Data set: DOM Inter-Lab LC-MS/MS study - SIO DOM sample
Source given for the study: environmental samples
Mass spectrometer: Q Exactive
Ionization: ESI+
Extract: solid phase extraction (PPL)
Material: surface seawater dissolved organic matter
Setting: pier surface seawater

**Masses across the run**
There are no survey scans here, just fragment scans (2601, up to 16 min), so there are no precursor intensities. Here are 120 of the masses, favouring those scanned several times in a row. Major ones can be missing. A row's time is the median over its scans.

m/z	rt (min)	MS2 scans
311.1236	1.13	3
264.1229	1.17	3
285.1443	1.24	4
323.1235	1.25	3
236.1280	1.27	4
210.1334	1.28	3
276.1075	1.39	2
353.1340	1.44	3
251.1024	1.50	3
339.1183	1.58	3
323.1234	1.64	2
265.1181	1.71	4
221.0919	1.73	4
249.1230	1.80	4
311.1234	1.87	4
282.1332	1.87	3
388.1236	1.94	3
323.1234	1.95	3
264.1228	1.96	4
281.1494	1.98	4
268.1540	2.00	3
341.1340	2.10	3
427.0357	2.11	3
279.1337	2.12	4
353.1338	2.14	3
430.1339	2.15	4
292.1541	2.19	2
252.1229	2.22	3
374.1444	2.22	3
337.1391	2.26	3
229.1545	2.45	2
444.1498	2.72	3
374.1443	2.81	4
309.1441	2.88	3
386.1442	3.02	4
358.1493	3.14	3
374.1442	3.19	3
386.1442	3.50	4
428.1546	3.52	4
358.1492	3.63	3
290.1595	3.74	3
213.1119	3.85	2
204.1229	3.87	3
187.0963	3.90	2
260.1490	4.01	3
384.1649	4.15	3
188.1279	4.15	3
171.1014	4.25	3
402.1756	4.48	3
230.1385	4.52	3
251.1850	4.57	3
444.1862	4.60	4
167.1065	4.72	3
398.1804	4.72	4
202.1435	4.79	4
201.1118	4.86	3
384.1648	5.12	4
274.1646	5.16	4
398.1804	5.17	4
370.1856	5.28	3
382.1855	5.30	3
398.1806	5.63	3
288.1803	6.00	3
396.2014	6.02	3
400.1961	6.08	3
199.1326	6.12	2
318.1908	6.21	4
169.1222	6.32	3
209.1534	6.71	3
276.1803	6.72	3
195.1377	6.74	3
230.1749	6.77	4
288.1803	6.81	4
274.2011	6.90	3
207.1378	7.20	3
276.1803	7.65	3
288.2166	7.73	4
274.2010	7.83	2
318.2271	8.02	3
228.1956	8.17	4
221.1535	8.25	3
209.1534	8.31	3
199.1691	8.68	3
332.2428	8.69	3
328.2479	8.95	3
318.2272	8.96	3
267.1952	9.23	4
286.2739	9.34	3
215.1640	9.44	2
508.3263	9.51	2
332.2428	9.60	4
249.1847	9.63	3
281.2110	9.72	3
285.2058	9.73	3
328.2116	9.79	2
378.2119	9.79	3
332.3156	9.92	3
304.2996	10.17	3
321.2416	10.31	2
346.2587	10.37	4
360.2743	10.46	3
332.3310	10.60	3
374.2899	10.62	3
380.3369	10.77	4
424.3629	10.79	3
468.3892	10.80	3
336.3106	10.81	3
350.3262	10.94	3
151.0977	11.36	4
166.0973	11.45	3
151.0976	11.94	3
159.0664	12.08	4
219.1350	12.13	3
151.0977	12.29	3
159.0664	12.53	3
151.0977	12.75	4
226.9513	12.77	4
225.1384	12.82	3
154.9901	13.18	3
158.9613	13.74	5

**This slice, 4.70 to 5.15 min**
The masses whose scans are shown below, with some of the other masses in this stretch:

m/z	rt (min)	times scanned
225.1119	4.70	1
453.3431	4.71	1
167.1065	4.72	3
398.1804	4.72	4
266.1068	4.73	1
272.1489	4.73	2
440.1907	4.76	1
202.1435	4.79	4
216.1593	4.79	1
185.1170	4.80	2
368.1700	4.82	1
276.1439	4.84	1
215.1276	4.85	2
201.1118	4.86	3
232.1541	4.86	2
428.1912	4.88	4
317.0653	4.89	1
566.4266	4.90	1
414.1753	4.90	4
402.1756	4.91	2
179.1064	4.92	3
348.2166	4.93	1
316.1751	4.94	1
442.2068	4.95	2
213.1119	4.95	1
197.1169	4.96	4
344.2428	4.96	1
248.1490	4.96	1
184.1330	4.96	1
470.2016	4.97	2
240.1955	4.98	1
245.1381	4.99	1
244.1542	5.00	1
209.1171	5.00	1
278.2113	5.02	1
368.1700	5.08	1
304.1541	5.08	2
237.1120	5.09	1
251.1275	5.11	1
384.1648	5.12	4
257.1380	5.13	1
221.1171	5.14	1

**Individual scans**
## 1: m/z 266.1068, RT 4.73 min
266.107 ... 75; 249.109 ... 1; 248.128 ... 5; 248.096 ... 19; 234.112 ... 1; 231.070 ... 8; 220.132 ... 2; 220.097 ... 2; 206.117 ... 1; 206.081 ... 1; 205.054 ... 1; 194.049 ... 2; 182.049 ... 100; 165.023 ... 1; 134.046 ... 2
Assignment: [M+H]+ of C11H15N5OS, probably CSc1nc(NCC=C(C)CO)c2[nH]cnc2n1. Confidence 0.80. Class: Imidazopyrimidines.
Candidates for C11H15N5OS [M+H]+, with the chance of each:
- CSc1nc(NCC=C(C)CO)c2[nH]cnc2n1 (0.80)
- other (0.20)
Annotated peaks:
- 266.107 precursor
- 248.096 C11H14N5S+ loss of H2O
- 231.070 C11H11N4S+ loss of H2O + NH3
- 182.049 C6H8N5S+ from *Nc1nc(SC)nc2nc[nH]c12

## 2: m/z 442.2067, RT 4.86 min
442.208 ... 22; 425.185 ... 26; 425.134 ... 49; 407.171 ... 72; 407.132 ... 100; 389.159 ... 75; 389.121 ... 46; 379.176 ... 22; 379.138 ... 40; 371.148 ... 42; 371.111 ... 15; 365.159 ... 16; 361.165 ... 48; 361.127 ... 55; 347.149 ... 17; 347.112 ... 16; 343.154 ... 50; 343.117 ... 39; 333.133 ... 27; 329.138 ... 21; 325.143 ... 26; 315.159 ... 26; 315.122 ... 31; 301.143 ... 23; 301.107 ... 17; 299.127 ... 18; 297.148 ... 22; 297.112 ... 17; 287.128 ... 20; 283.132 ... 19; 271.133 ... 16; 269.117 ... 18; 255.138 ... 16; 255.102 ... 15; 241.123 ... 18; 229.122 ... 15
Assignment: C21H32NO9+; most likely C21H28O9 as [M+NH4]+. No structure assigned. Confidence 0.92.
Annotated peaks:
- 442.208 precursor
- 407.171 C21H27O8+ loss of H2O + NH3
- 389.159 C21H25O7+ loss of 2 H2O + NH3
- 379.176 C20H27O7+ loss of CH5NO2
- 379.138 C19H23O8+
- 371.148 C21H23O6+
- 365.159 C19H25O7+ loss of C2H7NO2
- 361.165 C20H25O6+
- 361.127 C19H21O7+
- 347.149 C19H23O6+
- 347.112 C18H19O7+
- 343.154 C20H23O5+
- 343.117 C19H19O6+
- 333.133 C18H21O6+
- 329.138 C19H21O5+
- 325.143 C20H21O4+
- 315.159 C19H23O4+
- 315.122 C18H19O5+
- 301.143 C18H21O4+
- 299.127 C18H19O4+
- 297.148 C19H21O3+
- 297.112 C18H17O4+
- 283.132 C18H19O3+
- 241.123 C16H17O2+
- 229.122 C15H17O2+

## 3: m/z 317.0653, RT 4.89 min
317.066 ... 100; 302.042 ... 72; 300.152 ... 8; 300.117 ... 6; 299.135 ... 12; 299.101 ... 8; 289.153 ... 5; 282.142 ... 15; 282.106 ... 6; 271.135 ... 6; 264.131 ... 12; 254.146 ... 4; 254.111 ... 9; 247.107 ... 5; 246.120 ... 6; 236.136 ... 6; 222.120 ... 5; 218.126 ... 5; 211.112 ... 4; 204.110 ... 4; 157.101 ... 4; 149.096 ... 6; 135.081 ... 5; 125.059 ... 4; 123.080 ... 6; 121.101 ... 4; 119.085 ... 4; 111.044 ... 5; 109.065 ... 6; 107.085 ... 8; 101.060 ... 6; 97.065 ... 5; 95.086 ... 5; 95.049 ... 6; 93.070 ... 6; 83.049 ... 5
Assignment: The ion is C16H13O7+. Confidence 0.94.
Annotated peaks:
- 317.066 precursor
- 302.042 C15H10O7+•
- 111.044 C6H7O2+
- 95.049 C6H7O+
- 83.049 C5H7O+

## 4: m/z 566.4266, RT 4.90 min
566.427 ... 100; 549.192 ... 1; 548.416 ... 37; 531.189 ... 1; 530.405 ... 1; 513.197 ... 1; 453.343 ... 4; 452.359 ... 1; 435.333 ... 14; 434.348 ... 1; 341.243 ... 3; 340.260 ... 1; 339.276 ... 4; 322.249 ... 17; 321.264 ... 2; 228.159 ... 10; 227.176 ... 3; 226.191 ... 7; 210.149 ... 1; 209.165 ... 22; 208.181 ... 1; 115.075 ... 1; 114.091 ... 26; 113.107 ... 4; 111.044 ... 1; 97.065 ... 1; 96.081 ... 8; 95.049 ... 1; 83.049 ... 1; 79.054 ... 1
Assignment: Tentatively O=C1CCCCCNC(=O)CCCCCNC(=O)CCCCCNC(=O)CCCCCNC(=O)CCCCCN1 (C30H55N5O5, [M+H]+). Confidence 0.58.
Candidates for C30H55N5O5 [M+H]+, with the chance of each:
- O=C1CCCCCNC(=O)CCCCCNC(=O)CCCCCNC(=O)CCCCCNC(=O)CCCCCN1 (0.58)
- other (0.42)
Annotated peaks:
- 566.427 precursor
- 548.416 C30H54N5O4+ loss of H2O
- 453.343 C24H45N4O4+
- 435.333 C24H43N4O3+
- 341.243 C18H33N2O4+
- 339.276 C18H35N4O2+
- 322.249 C18H32N3O2+
- 228.159 C12H22NO3+
- 227.176 C12H23N2O2+
- 226.191 C12H24N3O+
- 209.165 C12H21N2O+
- 114.091 C6H12NO+
- 113.107 C6H13N2+
- 96.081 C6H10N+

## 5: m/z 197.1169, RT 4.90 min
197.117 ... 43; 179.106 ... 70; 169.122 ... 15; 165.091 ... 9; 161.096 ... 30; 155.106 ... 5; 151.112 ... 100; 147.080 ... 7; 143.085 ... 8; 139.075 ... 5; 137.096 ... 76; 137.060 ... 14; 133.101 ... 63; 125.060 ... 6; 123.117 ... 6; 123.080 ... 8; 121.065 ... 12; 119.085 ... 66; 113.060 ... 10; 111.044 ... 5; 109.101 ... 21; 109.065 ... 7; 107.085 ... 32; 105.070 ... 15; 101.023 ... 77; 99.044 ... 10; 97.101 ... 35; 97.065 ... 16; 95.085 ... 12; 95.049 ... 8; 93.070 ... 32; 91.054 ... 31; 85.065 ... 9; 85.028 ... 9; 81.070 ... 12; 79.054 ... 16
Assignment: The ion is C11H17O3+. Possibly formed in the source. Confidence 1.00.
Annotated peaks:
- 197.117 precursor
- 179.106 C11H15O2+ loss of H2O
- 169.122 C10H17O2+ loss of CO
- 165.091 C10H13O2+ loss of CH4O
- 161.096 C11H13O+ loss of 2 H2O
- 155.106 C9H15O2+ loss of C2H2O
- 151.112 C10H15O+ loss of CH2O2
- 147.080 C10H11O+
- 143.085 C11H11+ loss of 3 H2O
- 139.075 C8H11O2+ loss of C3H6O
- 137.096 C9H13O+ loss of C2H4O2
- 137.060 C8H9O2+ loss of C3H8O
- 133.101 C10H13+ loss of CH2O2 + H2O
- 125.060 C7H9O2+ loss of C4H8O
- 123.117 C9H15+ loss of C2H2O3
- 121.065 C8H9O+ loss of C3H8O2
- 119.085 C9H11+ loss of C2H6O3
- 113.060 C6H9O2+ loss of C5H8O
- 111.044 C6H7O2+ loss of C5H10O
- 109.101 C8H13+ loss of C3H4O3
- 109.065 C7H9O+ loss of C4H8O2
- 107.085 C8H11+ loss of C3H6O3
- 105.070 C8H9+ loss of C3H8O3
- 101.023 C4H5O3+ loss of C7H12
- 99.044 C5H7O2+ loss of C6H10O
- 97.101 C7H13+
- 97.065 C6H9O+
- 95.085 C7H11+
- 95.049 C6H7O+
- 93.070 C7H9+
- 91.054 C7H7+
- 85.065 C5H9O+
- 85.028 C4H5O2+
- 81.070 C6H9+
- 79.054 C6H7+

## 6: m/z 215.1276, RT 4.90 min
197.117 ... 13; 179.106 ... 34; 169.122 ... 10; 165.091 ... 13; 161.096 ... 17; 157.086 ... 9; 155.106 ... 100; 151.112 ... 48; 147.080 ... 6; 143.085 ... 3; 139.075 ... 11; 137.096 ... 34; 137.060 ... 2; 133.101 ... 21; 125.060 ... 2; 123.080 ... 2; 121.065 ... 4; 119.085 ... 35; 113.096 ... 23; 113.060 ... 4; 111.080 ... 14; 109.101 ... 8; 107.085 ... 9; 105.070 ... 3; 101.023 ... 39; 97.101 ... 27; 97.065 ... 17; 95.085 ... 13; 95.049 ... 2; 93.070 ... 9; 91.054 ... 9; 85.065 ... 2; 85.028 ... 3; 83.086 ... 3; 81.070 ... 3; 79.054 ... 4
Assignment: The ion is C11H19O4+. Confidence 1.00.
Annotated peaks:
- 197.117 C11H17O3+ loss of H2O
- 179.106 C11H15O2+ loss of 2 H2O
- 169.122 C10H17O2+ loss of CH2O2
- 165.091 C10H13O2+
- 161.096 C11H13O+ loss of 3 H2O
- 157.086 C8H13O3+ loss of C3H6O
- 155.106 C9H15O2+ loss of C2H4O2
- 151.112 C10H15O+ loss of CH2O2 + H2O
- 147.080 C10H11O+
- 139.075 C8H11O2+ loss of C3H8O2
- 137.096 C9H13O+ loss of C2H6O3
- 133.101 C10H13+
- 119.085 C9H11+
- 113.096 C7H13O+
- 111.080 C7H11O+
- 109.101 C8H13+
- 107.085 C8H11+
- 101.023 C4H5O3+
- 97.101 C7H13+
- 97.065 C6H9O+
- 95.085 C7H11+
- 93.070 C7H9+
- 91.054 C7H7+

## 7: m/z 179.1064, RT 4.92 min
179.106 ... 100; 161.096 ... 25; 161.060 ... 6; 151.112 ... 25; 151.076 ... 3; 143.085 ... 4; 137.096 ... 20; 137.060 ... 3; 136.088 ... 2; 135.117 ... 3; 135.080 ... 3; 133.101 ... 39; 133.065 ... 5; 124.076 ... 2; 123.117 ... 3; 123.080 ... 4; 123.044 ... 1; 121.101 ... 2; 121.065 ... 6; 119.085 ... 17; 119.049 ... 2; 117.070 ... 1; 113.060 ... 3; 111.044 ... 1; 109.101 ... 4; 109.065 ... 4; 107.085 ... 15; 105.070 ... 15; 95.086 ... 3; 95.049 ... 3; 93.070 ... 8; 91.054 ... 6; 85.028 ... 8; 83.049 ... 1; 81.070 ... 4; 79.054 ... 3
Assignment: The ion is C11H15O2+. Possibly formed in the source. Confidence 1.00.
Annotated peaks:
- 179.106 precursor
- 161.096 C11H13O+ loss of H2O
- 151.112 C10H15O+ loss of CO
- 151.076 C9H11O2+ loss of C2H4
- 143.085 C11H11+ loss of 2 H2O
- 137.096 C9H13O+ loss of C2H2O
- 137.060 C8H9O2+ loss of C3H6
- 135.117 C10H15+ loss of CO2
- 135.080 C9H11O+ loss of C2H4O
- 133.101 C10H13+ loss of CH2O2
- 133.065 C9H9O+ loss of C2H6O
- 123.117 C9H15+ loss of C2O2
- 121.065 C8H9O+ loss of C3H6O
- 119.085 C9H11+ loss of C2H4O2
- 113.060 C6H9O2+ loss of C5H6
- 109.101 C8H13+ loss of C3H2O2
- 109.065 C7H9O+ loss of C4H6O
- 107.085 C8H11+ loss of C3H4O2
- 105.070 C8H9+ loss of C3H6O2
- 95.086 C7H11+ loss of C4H4O2
- 95.049 C6H7O+ loss of C5H8O
- 93.070 C7H9+ loss of C4H6O2
- 91.054 C7H7+ loss of C4H8O2
- 85.028 C4H5O2+ loss of C7H10
- 81.070 C6H9+ loss of C5H6O2
- 79.054 C6H7+

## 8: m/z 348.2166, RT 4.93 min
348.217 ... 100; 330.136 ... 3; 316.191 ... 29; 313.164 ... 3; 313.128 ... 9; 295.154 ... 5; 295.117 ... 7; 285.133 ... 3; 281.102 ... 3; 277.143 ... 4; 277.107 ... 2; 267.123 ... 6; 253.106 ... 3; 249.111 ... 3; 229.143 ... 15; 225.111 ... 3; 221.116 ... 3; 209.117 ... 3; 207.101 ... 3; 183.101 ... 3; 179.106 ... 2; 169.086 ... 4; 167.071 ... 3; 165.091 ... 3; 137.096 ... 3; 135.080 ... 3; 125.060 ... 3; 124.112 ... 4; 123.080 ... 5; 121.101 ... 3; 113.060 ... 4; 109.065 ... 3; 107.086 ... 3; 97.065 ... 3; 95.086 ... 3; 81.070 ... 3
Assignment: C20H30NO4+; most likely C20H29NO4 as [M+H]+. No structure assigned. Confidence 0.78.
Annotated peaks:
- 348.217 precursor
- 316.191 C19H26NO3+ loss of CH4O
- 277.143 C16H21O4+ loss of C4H9N
- 249.111 C14H17O4+ loss of C6H13N
- 229.143 C12H21O4+
- 225.111 C12H17O4+
- 221.116 C13H17O3+
- 209.117 C12H17O3+
- 207.101 C12H15O3+
- 183.101 C10H15O3+
- 179.106 C11H15O2+
- 169.086 C9H13O3+
- 167.071 C9H11O3+
- 165.091 C10H13O2+
- 137.096 C9H13O+
- 135.080 C9H11O+
- 125.060 C7H9O2+
- 124.112 C8H14N+
- 113.060 C6H9O2+
- 109.065 C7H9O+
- 107.086 C8H11+
- 97.065 C6H9O+
- 95.086 C7H11+
- 81.070 C6H9+

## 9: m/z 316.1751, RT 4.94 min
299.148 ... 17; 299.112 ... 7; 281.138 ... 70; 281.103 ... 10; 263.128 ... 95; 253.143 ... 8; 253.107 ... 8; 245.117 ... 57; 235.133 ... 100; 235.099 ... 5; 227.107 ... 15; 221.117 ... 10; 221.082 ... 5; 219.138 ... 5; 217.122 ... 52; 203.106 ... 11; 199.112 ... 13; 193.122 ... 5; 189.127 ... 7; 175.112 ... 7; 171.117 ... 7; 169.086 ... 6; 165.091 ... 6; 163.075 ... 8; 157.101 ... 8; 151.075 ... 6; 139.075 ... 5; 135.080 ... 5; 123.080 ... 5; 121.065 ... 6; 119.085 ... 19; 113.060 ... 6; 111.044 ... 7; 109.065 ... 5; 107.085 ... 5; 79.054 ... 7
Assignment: C15H26NO6+; most likely C15H22O6 as [M+NH4]+. No structure assigned. Confidence 0.95.
Annotated peaks:
- 299.148 C15H23O6+ loss of NH3
- 281.138 C15H21O5+ loss of H2O + NH3
- 263.128 C15H19O4+ loss of 2 H2O + NH3
- 253.143 C14H21O4+ loss of CH5NO2
- 253.107 C13H17O5+
- 245.117 C15H17O3+
- 235.133 C14H19O3+
- 227.107 C15H15O2+
- 221.117 C13H17O3+
- 221.082 C12H13O4+
- 219.138 C14H19O2+
- 217.122 C14H17O2+
- 203.106 C13H15O2+
- 199.112 C14H15O+
- 193.122 C12H17O2+
- 189.127 C13H17O+
- 175.112 C12H15O+
- 171.117 C13H15+
- 169.086 C9H13O3+
- 165.091 C10H13O2+
- 163.075 C10H11O2+
- 157.101 C12H13+
- 151.075 C9H11O2+
- 139.075 C8H11O2+
- 135.080 C9H11O+
- 121.065 C8H9O+
- 119.085 C9H11+
- 113.060 C6H9O2+
- 111.044 C6H7O2+
- 109.065 C7H9O+
- 107.085 C8H11+
- 79.054 C6H7+

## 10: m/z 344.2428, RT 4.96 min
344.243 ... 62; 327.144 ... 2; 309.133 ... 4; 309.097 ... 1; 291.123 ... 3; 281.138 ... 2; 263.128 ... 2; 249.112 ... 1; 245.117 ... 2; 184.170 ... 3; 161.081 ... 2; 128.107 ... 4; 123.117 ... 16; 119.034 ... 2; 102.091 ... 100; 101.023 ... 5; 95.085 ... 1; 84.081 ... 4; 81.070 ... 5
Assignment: C18H34NO5+; most likely C18H33NO5 as [M+H]+. No structure assigned. Confidence 0.96. Class: Fatty Acyls.
Candidates for C18H33NO5 [M+H]+, with the chance of each:
- CCCOC(=O)CCC(=O)OC1CC(C)(C)N(CCO)C(C)(C)C1 (in silico) (0.07)
- CC(C)OC(=O)CCC(=O)OC1CC(C)(C)N(CCO)C(C)(C)C1 (in silico) (0.04)
- other (0.89)
Annotated peaks:
- 344.243 precursor
- 123.117 C9H15+
- 102.091 C5H12NO+
- 101.023 C4H5O3+
- 81.070 C6H9+

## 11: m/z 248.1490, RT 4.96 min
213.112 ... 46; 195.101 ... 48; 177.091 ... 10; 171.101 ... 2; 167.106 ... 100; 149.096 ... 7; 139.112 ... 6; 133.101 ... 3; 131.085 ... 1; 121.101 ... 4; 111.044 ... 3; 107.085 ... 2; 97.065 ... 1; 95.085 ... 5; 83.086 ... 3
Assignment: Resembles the [M+NH4]+ spectrum of 4-Oxododecanedioic acid (O=C(O)CCCCCCCC(=O)CCC(=O)O, m/z 262.1649); the precursor differs by -CH2. That gives C11H18O5 ([M+NH4]+). The formula is firmer than the structure.
Annotated peaks:
- 213.112 C11H17O4+ loss of H2O + NH3
- 195.101 C11H15O3+ loss of 2 H2O + NH3
- 177.091 C11H13O2+
- 167.106 C10H15O2+
- 149.096 C10H13O+
- 139.112 C9H15O+
- 133.101 C10H13+
- 131.085 C10H11+
- 111.044 C6H7O2+
- 107.085 C8H11+
- 97.065 C6H9O+
- 95.085 C7H11+
- 83.086 C6H11+

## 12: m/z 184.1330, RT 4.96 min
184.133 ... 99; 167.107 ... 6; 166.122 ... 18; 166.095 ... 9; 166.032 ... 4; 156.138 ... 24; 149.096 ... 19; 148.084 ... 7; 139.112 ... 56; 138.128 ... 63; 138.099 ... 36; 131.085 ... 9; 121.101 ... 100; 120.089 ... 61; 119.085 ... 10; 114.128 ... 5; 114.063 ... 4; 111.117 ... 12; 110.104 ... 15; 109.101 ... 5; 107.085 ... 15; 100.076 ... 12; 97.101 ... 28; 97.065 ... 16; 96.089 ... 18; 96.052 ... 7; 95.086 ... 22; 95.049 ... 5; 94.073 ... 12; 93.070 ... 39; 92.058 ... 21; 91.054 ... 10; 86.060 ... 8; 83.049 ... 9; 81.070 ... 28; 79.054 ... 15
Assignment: The ion is C10H18NO2+. Confidence 1.00.
Candidates, with the chance of each:
- azacycloundecane-2,11-dione, O=C1CCCCCCCCC(=O)N1 as [M+H]+ (0.08)
- 10-amino-10-oxodecanoic acid, NC(=O)CCCCCCCCC(=O)O as [M+H-H2O]+ (0.05)
- other (0.87)
Annotated peaks:
- 184.133 precursor
- 167.107 C10H15O2+ loss of NH3
- 166.122 C10H16NO+ loss of H2O
- 156.138 C9H18NO+ loss of CO
- 149.096 C10H13O+ loss of H2O + NH3
- 139.112 C9H15O+ loss of CH3NO
- 138.128 C9H16N+ loss of CH2O2
- 131.085 C10H11+ loss of 2 H2O + NH3
- 119.085 C9H11+
- 114.128 C7H16N+ loss of C3H2O2
- 111.117 C8H15+ loss of C2H3NO2
- 109.101 C8H13+ loss of C2H5NO2
- 107.085 C8H11+ loss of C2H7NO2
- 100.076 C5H10NO+ loss of C5H8O
- 97.101 C7H13+ loss of C3H5NO2
- 97.065 C6H9O+ loss of C4H9NO
- 95.086 C7H11+ loss of C3H7NO2
- 95.049 C6H7O+ loss of C4H11NO
- 93.070 C7H9+ loss of C3H9NO2
- 91.054 C7H7+
- 86.060 C4H8NO+ loss of C6H10O
- 83.049 C5H7O+
- 81.070 C6H9+
- 79.054 C6H7+

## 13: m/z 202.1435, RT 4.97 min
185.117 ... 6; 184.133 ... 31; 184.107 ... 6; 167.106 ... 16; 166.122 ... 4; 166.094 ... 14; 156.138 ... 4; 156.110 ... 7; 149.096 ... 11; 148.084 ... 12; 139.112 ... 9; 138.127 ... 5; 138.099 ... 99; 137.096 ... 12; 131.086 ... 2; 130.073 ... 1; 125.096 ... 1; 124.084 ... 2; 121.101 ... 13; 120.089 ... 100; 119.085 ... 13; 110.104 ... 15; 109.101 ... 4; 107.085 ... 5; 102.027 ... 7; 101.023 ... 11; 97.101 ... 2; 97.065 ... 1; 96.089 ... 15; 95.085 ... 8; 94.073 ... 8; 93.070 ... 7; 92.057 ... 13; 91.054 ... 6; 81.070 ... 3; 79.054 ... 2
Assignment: The ion is C10H20NO3+. Some main peaks are unassigned, so the spectrum may be mixed.

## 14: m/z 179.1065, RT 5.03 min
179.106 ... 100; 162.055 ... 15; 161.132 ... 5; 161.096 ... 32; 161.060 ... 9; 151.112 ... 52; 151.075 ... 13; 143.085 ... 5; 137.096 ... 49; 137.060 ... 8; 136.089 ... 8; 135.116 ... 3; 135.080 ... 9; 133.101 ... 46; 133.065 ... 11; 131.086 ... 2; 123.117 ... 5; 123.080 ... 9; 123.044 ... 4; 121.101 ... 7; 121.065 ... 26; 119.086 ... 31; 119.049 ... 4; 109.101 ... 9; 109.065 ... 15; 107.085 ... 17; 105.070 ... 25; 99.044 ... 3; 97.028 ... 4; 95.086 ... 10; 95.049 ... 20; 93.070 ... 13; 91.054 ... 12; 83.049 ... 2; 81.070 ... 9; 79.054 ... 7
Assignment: The ion is C11H15O2+. Confidence 1.00.
Annotated peaks:
- 179.106 precursor
- 161.096 C11H13O+ loss of H2O
- 151.112 C10H15O+ loss of CO
- 151.075 C9H11O2+ loss of C2H4
- 143.085 C11H11+ loss of 2 H2O
- 137.096 C9H13O+ loss of C2H2O
- 137.060 C8H9O2+ loss of C3H6
- 136.089 C9H12O+•
- 135.116 C10H15+ loss of CO2
- 135.080 C9H11O+ loss of C2H4O
- 133.101 C10H13+ loss of CH2O2
- 133.065 C9H9O+ loss of C2H6O
- 131.086 C10H11+ loss of CH4O2
- 123.117 C9H15+ loss of C2O2
- 123.044 C7H7O2+ loss of C4H8
- 121.065 C8H9O+ loss of C3H6O
- 119.086 C9H11+ loss of C2H4O2
- 119.049 C8H7O+ loss of C3H8O
- 109.101 C8H13+ loss of C3H2O2
- 109.065 C7H9O+ loss of C4H6O
- 107.085 C8H11+ loss of C3H4O2
- 105.070 C8H9+ loss of C3H6O2
- 99.044 C5H7O2+ loss of C6H8
- 97.028 C5H5O2+ loss of C6H10
- 95.086 C7H11+ loss of C4H4O2
- 95.049 C6H7O+ loss of C5H8O
- 93.070 C7H9+ loss of C4H6O2
- 91.054 C7H7+ loss of C4H8O2
- 83.049 C5H7O+ loss of C6H8O
- 81.070 C6H9+ loss of C5H6O2
- 79.054 C6H7+

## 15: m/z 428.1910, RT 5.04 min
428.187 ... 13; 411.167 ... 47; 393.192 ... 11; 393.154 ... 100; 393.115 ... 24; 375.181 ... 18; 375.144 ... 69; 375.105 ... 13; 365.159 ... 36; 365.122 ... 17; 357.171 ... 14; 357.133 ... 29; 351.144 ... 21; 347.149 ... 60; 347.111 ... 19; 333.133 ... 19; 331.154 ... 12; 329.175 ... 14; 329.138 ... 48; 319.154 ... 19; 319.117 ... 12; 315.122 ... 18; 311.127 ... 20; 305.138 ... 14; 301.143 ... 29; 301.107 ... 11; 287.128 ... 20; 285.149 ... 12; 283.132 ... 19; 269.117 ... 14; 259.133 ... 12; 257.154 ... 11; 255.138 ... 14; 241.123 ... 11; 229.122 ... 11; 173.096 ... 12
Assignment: C20H30NO9+; most likely C20H26O9 as [M+NH4]+. No structure assigned. Confidence 0.98.
Annotated peaks:
- 428.187 precursor
- 393.154 C20H25O8+ loss of H2O + NH3
- 375.144 C20H23O7+ loss of 2 H2O + NH3
- 365.159 C19H25O7+ loss of CH5NO2
- 357.133 C20H21O6+
- 351.144 C18H23O7+ loss of C2H7NO2
- 347.149 C19H23O6+
- 333.133 C18H21O6+
- 331.154 C19H23O5+
- 329.138 C19H21O5+
- 319.154 C18H23O5+
- 319.117 C17H19O6+
- 315.122 C18H19O5+
- 311.127 C19H19O4+
- 305.138 C17H21O5+
- 301.143 C18H21O4+
- 301.107 C17H17O5+
- 287.128 C17H19O4+
- 285.149 C18H21O3+
- 283.132 C18H19O3+
- 269.117 C17H17O3+
- 259.133 C16H19O3+
- 257.154 C17H21O2+
- 255.138 C17H19O2+
- 229.122 C15H17O2+
- 173.096 C12H13O+

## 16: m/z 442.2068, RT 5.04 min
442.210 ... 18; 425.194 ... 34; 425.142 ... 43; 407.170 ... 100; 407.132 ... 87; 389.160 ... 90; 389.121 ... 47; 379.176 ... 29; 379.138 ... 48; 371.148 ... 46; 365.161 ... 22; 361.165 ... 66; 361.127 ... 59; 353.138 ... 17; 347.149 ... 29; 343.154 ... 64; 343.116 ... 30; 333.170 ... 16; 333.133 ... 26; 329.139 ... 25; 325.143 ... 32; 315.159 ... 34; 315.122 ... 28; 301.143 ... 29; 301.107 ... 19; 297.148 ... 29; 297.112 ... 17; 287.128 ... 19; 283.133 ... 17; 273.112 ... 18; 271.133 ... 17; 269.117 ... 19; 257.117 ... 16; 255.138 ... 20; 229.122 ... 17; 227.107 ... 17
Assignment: C21H32NO9+; most likely C21H28O9 as [M+NH4]+. No structure assigned. Confidence 0.97.
Annotated peaks:
- 442.210 precursor
- 407.170 C21H27O8+ loss of H2O + NH3
- 389.160 C21H25O7+ loss of 2 H2O + NH3
- 379.138 C19H23O8+
- 371.148 C21H23O6+
- 361.165 C20H25O6+
- 353.138 C21H21O5+
- 347.149 C19H23O6+
- 343.154 C20H23O5+
- 333.170 C19H25O5+
- 333.133 C18H21O6+
- 329.139 C19H21O5+
- 325.143 C20H21O4+
- 315.159 C19H23O4+
- 315.122 C18H19O5+
- 301.143 C18H21O4+
- 297.148 C19H21O3+
- 297.112 C18H17O4+
- 283.133 C18H19O3+
- 229.122 C15H17O2+
- 227.107 C15H15O2+

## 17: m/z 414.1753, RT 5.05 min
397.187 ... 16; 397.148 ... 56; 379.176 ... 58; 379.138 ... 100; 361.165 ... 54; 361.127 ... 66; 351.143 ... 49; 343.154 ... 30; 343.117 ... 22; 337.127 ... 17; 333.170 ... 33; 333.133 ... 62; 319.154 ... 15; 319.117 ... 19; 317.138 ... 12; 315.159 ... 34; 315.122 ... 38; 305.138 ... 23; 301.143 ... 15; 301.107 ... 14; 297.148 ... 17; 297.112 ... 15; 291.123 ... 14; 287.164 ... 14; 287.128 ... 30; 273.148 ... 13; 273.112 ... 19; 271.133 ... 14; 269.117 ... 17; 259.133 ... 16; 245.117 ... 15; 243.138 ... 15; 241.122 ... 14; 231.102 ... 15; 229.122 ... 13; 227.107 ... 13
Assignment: C19H28NO9+; most likely C19H24O9 as [M+NH4]+. No structure assigned. Confidence 0.97.
Annotated peaks:
- 397.148 C19H25O9+ loss of NH3
- 379.138 C19H23O8+ loss of H2O + NH3
- 361.127 C19H21O7+ loss of 2 H2O + NH3
- 351.143 C18H23O7+ loss of CH5NO2
- 343.117 C19H19O6+
- 337.127 C17H21O7+ loss of C2H7NO2
- 333.133 C18H21O6+
- 319.154 C18H23O5+ loss of CH5NO4
- 319.117 C17H19O6+
- 317.138 C18H21O5+
- 315.122 C18H19O5+
- 305.138 C17H21O5+
- 301.143 C18H21O4+
- 301.107 C17H17O5+
- 297.112 C18H17O4+
- 291.123 C16H19O5+
- 287.164 C18H23O3+
- 287.128 C17H19O4+
- 273.148 C17H21O3+
- 273.112 C16H17O4+
- 271.133 C17H19O3+
- 269.117 C17H17O3+
- 259.133 C16H19O3+
- 245.117 C15H17O3+
- 243.138 C16H19O2+
- 241.122 C16H17O2+
- 231.102 C14H15O3+
- 229.122 C15H17O2+
- 227.107 C15H15O2+

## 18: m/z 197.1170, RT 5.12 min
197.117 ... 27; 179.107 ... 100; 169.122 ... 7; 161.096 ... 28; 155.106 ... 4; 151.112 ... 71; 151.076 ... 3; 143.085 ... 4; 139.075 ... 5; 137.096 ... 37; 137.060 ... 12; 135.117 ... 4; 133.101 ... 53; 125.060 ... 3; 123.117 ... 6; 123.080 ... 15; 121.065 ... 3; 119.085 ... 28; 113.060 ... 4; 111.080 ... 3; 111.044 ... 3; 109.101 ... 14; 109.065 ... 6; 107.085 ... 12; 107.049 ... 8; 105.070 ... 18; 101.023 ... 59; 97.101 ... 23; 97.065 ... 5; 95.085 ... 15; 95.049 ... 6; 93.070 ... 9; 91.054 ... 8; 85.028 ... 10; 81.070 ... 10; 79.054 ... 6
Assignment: The ion is C11H17O3+. Confidence 1.00.
Annotated peaks:
- 197.117 precursor
- 179.107 C11H15O2+ loss of H2O
- 169.122 C10H17O2+ loss of CO
- 161.096 C11H13O+ loss of 2 H2O
- 151.112 C10H15O+ loss of CH2O2
- 143.085 C11H11+ loss of 3 H2O
- 139.075 C8H11O2+ loss of C3H6O
- 137.096 C9H13O+ loss of C2H4O2
- 137.060 C8H9O2+ loss of C3H8O
- 135.117 C10H15+ loss of CH2O3
- 133.101 C10H13+ loss of CH2O2 + H2O
- 123.117 C9H15+ loss of C2H2O3
- 119.085 C9H11+ loss of C2H6O3
- 113.060 C6H9O2+ loss of C5H8O
- 109.101 C8H13+ loss of C3H4O3
- 109.065 C7H9O+ loss of C4H8O2
- 107.085 C8H11+ loss of C3H6O3
- 107.049 C7H7O+ loss of C4H10O2
- 105.070 C8H9+ loss of C3H8O3
- 101.023 C4H5O3+ loss of C7H12
- 97.101 C7H13+
- 97.065 C6H9O+
- 95.085 C7H11+
- 95.049 C6H7O+
- 93.070 C7H9+
- 91.054 C7H7+
- 85.028 C4H5O2+
- 81.070 C6H9+
- 79.054 C6H7+

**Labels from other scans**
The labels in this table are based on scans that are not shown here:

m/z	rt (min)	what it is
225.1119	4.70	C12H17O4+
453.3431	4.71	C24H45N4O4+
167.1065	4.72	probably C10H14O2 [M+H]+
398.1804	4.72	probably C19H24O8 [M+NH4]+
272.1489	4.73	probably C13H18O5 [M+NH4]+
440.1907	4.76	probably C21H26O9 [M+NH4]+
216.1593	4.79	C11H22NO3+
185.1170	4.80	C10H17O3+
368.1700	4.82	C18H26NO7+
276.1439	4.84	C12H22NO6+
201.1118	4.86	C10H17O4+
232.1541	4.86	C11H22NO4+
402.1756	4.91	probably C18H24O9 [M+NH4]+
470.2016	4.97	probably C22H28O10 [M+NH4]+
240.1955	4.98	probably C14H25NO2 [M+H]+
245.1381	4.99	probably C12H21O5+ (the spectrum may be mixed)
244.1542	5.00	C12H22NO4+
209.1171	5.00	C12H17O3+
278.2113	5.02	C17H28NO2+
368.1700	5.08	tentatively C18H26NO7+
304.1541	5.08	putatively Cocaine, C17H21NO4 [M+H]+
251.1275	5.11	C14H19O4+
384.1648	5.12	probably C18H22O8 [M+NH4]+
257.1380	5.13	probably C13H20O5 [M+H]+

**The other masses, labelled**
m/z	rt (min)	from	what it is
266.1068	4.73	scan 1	likely CSc1nc(NCC=C(C)CO)c2[nH]cnc2n1, C11H15N5OS [M+H]+
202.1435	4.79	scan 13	probably C10H20NO3+ (the spectrum may be mixed)
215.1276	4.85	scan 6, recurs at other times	C11H19O4+ (perhaps background, or a peak's tail)
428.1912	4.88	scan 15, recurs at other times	probably C20H26O9 [M+NH4]+ (perhaps background, or a peak's tail)
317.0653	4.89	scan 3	C16H13O7+
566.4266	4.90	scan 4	tentatively O=C1CCCCCNC(=O)CCCCCNC(=O)CCCCCNC(=O)CCCCCNC(=O)CCCCCN1, C30H55N5O5 [M+H]+, usually a lab contaminant
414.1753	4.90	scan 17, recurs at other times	probably C19H24O9 [M+NH4]+ (perhaps background, or a peak's tail)
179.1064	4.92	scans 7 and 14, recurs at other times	C11H15O2+ (perhaps background, or a peak's tail)
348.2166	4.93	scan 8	probably C20H29NO4 [M+H]+
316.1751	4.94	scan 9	probably C15H22O6 [M+NH4]+
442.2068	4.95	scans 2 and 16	probably C21H28O9 [M+NH4]+
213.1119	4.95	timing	probably [M+H-H2O]+ of the molecule that gives 248.1490 (C11H18O5)
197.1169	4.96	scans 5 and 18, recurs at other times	C11H17O3+ (perhaps background, or a peak's tail)
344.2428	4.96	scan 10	probably C18H33NO5 [M+H]+
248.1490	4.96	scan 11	probably C11H18O5 [M+NH4]+
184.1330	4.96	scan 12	C10H18NO2+
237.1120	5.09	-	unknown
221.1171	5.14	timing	probably [M+H-2H2O]+ of the molecule that gives 257.1380 (C13H20O5)

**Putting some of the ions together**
- At 4.96 min, 2 masses probably come from one molecule, C11H18O5: 248.1490 [M+NH4]+ and 213.1119 [M+H-H2O]+.
- At 5.13 min, 2 masses probably come from one molecule, C13H20O5: 257.1380 [M+H]+ and 221.1171 [M+H-2H2O]+.